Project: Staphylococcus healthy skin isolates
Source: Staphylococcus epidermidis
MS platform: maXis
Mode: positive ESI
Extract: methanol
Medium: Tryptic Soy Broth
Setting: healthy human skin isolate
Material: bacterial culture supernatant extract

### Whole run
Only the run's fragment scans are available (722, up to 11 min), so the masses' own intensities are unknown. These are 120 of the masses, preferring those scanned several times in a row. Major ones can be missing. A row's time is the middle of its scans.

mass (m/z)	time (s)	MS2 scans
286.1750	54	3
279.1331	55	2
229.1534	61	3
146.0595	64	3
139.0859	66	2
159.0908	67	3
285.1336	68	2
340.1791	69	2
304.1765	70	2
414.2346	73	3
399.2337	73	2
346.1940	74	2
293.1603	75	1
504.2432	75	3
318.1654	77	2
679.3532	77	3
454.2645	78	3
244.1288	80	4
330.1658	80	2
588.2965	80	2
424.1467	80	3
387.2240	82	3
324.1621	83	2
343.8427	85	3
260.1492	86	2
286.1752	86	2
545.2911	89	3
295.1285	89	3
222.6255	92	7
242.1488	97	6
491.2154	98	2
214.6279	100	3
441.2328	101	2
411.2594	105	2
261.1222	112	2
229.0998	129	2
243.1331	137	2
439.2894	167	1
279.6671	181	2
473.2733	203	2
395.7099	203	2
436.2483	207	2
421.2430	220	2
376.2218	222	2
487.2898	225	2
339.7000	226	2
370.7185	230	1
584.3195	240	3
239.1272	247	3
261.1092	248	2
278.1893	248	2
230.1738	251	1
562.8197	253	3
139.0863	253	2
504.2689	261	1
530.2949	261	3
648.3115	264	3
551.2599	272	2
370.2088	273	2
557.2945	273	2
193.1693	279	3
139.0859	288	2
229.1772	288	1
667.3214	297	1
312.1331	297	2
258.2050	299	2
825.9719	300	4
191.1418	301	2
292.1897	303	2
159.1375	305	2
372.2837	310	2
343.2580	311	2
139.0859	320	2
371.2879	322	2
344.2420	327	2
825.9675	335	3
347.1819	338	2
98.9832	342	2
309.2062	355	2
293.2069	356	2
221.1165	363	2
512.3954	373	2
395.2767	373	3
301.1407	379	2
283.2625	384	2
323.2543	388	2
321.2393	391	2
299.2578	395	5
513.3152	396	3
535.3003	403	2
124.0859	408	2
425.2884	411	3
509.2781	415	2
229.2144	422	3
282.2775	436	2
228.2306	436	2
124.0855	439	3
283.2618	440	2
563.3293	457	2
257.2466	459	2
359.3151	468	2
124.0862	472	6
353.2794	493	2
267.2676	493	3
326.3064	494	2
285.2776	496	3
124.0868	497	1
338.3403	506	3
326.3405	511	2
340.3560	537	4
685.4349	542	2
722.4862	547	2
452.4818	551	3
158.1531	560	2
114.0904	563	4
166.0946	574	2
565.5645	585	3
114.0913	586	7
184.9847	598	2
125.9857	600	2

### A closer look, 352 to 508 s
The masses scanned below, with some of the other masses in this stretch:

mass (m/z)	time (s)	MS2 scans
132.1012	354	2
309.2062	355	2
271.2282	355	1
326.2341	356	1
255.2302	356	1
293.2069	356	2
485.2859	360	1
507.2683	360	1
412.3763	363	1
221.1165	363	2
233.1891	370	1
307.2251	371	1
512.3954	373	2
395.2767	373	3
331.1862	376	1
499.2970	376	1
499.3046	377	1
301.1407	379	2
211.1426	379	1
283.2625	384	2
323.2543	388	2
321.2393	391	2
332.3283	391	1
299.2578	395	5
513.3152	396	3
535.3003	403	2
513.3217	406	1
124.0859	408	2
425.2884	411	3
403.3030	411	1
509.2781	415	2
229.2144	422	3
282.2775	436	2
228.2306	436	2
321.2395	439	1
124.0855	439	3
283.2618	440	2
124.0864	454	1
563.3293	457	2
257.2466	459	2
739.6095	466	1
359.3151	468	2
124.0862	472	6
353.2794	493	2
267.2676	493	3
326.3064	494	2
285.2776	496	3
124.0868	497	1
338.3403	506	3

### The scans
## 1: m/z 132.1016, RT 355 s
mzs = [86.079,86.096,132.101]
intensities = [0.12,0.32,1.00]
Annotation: C6H14NO2+; most likely C6H13NO2 as [M+H]+. No structure assigned. A better scan would help confirm this. Confidence 0.86.
Possible structures for C6H13NO2 [M+H]+ (probability): Isoleucine, CCC(C)C(N)C(=O)O: 0.27; Leucine, CC(C)CC(N)C(=O)O: 0.04; other: 0.69
Peak assignments: 86.096 C5H12N+ (loss of CH2O2); 132.101 C6H14NO2+ precursor

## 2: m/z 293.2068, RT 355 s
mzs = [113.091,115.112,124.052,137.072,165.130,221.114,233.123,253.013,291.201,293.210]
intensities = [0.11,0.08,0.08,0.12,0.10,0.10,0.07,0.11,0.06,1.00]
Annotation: Ion formula probably C18H29O3+. A better scan would help confirm this.

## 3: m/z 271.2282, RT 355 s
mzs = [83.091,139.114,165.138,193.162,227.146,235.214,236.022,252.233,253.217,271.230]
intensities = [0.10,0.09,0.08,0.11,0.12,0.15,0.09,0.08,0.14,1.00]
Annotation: Ion formula probably C16H31O3+. A better scan would help confirm this.

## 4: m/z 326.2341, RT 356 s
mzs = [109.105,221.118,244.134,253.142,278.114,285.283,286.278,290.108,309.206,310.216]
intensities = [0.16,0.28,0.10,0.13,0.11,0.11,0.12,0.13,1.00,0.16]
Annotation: Ion formula probably C18H32NO4+. A better scan would help confirm this. Confidence 0.77.
Peak assignments: 253.142 C14H21O4+ (loss of C4H11N); 309.206 C18H29O4+ (loss of NH3)

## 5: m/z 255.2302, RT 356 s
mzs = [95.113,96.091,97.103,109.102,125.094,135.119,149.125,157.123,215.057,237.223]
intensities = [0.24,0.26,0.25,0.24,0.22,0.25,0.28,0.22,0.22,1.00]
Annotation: C16H31O2+; most likely C16H30O2 as [M+H]+. No structure assigned. Some main peaks are unassigned, so the spectrum may be mixed.

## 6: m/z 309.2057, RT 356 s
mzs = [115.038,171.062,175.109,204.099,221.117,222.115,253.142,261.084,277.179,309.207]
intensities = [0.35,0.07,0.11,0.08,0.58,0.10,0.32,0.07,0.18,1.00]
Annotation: Ion formula probably C18H29O4+. A better scan would help confirm this. Confidence 0.77.
Peak assignments: 115.038 C5H7O3+; 221.117 C13H17O3+ (loss of C5H12O); 253.142 C14H21O4+ (loss of C4H8); 277.179 C17H25O3+ (loss of CH4O); 309.207 C18H29O4+ precursor

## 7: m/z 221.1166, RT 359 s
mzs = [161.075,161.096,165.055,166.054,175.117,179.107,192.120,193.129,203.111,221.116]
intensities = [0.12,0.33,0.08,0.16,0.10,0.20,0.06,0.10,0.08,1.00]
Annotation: C13H17O3+; most likely C13H16O3 as [M+H]+. No structure assigned.

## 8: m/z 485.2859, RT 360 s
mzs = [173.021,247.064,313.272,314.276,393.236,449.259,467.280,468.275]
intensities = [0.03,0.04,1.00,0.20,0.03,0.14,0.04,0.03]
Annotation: Level 3: C22H45O9P | [M+H]+ | LPG 16:0 or isomer. Compound class: lysophosphatidylglycerol.
Peak assignments: 313.272 C19H37O3+

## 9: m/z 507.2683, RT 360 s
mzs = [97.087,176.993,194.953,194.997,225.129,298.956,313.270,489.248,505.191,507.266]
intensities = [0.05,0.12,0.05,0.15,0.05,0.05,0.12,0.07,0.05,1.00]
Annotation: Appears at about the same time as scan 8, and the two masses fit one molecule, C22H45O9P, as [M+H]+ there and [M+Na]+ here. The ion is then C22H45NaO9P+.

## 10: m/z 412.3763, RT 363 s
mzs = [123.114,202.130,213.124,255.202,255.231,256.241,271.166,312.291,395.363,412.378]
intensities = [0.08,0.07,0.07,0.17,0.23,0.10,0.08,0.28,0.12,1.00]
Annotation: Ion formula C25H50NO3+; adduct and structure open. A better scan would help confirm this.

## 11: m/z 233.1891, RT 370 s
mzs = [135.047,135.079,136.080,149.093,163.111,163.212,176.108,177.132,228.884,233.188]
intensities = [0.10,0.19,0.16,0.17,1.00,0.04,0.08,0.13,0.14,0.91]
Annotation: C16H25O+; most likely C16H24O as [M+H]+. No structure assigned. A better scan would help confirm this. Confidence 0.74.
Peak assignments: 135.079 C9H11O+ (loss of C7H14); 163.111 C11H15O+ (loss of C5H10); 233.188 C16H25O+ precursor

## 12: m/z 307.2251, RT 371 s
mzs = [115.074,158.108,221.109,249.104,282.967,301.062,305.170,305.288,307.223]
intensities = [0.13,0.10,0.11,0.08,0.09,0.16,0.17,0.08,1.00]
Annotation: Ion formula probably C17H32NaO3+. This ion alone may not settle the call.

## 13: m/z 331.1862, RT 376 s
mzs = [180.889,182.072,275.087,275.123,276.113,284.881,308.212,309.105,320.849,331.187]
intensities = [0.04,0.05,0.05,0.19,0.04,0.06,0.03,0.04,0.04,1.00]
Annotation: Ion formula probably C20H27O4+. A better scan would help confirm this.

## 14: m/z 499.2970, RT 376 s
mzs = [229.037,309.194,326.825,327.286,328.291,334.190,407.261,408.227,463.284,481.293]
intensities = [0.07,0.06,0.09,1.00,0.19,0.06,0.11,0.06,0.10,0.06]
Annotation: Tentatively the lipid LPG 17:0 (C23H47O9P, [M+H]+). Confidence 0.58.
Peak assignments: 327.286 C20H39O3+; 463.284 C23H44O7P+ (loss of 2 H2O); 481.293 C23H46O8P+ (loss of H2O)

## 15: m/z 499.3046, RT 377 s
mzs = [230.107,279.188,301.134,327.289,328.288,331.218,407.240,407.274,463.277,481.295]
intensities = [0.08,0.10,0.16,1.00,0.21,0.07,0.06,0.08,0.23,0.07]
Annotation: Probably LPG 17:0, C23H47O9P, as [M+H]+. Confidence 0.73.
Peak assignments: 327.289 C20H39O3+; 463.277 C23H44O7P+ (loss of 2 H2O); 481.295 C23H46O8P+ (loss of H2O)

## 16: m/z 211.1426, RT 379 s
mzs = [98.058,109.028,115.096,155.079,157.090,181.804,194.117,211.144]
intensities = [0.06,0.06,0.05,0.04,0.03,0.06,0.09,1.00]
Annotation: Ion formula probably C11H19N2O2+. A better scan would help confirm this.

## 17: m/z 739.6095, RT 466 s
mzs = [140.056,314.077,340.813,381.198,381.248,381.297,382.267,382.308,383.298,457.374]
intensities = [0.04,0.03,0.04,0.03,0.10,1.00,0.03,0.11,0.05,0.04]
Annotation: Ion formula C42H84NaO8+; adduct and structure open. Confidence 0.96.
Peak assignments: 381.248 C18H37O8+; 383.298 C26H39O2+

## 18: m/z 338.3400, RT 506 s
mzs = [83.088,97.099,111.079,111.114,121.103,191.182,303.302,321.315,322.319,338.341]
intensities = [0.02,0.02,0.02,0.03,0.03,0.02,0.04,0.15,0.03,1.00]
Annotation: Ion formula C22H44NO+; adduct and structure open. Confidence 0.95.
Peak assignments: 111.079 C7H11O+; 121.103 C9H13+; 303.302 C22H39+ (loss of H2O + NH3); 321.315 C22H41O+ (loss of NH3); 338.341 C22H44NO+ precursor

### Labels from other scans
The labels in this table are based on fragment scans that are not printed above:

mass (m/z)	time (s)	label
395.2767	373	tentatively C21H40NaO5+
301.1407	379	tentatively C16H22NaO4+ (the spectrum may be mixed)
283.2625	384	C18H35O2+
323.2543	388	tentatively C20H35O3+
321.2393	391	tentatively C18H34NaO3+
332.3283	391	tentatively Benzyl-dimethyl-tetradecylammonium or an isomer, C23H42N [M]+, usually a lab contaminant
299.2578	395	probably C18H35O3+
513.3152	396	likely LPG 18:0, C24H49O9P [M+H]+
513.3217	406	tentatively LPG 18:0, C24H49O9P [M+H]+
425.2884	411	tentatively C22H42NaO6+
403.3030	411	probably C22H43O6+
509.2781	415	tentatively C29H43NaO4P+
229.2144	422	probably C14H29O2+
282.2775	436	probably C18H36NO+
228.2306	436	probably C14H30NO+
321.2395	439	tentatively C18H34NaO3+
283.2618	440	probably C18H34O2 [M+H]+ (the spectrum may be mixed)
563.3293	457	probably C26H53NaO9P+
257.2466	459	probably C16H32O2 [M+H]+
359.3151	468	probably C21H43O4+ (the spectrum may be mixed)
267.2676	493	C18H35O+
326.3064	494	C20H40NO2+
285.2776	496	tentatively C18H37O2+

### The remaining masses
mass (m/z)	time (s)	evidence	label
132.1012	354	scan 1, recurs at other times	probably C6H13NO2 [M+H]+ (perhaps background, or a peak's tail)
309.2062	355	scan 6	tentatively C18H29O4+
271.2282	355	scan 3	tentatively C16H31O3+
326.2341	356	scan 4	tentatively C18H32NO4+
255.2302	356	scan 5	probably C16H30O2 [M+H]+ (the spectrum may be mixed)
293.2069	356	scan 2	tentatively C18H29O3+
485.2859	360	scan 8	tentatively LPG 16:0 or an isomer, C22H45O9P [M+H]+
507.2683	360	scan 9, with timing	probably [M+Na]+ of the molecule that gives 485.2859 (tentatively LPG 16:0 or an isomer)
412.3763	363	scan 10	probably C25H50NO3+
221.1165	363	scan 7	probably C13H16O3 [M+H]+
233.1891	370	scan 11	probably C16H24O [M+H]+
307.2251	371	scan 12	tentatively C17H32NaO3+
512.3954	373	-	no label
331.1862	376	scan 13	tentatively C20H27O4+
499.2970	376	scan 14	tentatively LPG 17:0, C23H47O9P [M+H]+
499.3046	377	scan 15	likely LPG 17:0, C23H47O9P [M+H]+
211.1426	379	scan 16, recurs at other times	tentatively C11H19N2O2+ (perhaps background, or a peak's tail)
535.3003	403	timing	probably [M+Na]+ of the molecule that gives 513.3217 (tentatively LPG 18:0)
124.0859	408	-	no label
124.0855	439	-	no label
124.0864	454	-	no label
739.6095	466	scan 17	C42H84NaO8+
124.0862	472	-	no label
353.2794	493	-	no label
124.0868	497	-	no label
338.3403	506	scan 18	C22H44NO+

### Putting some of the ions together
- At 360 s, 2 masses probably come from one molecule, tentatively LPG 16:0 or an isomer (C22H45O9P): 485.2859 [M+H]+ and 507.2683 [M+Na]+.
- At 406 s, 2 masses probably come from one molecule, tentatively LPG 18:0 (C24H49O9P): 513.3217 [M+H]+ and 535.3003 [M+Na]+.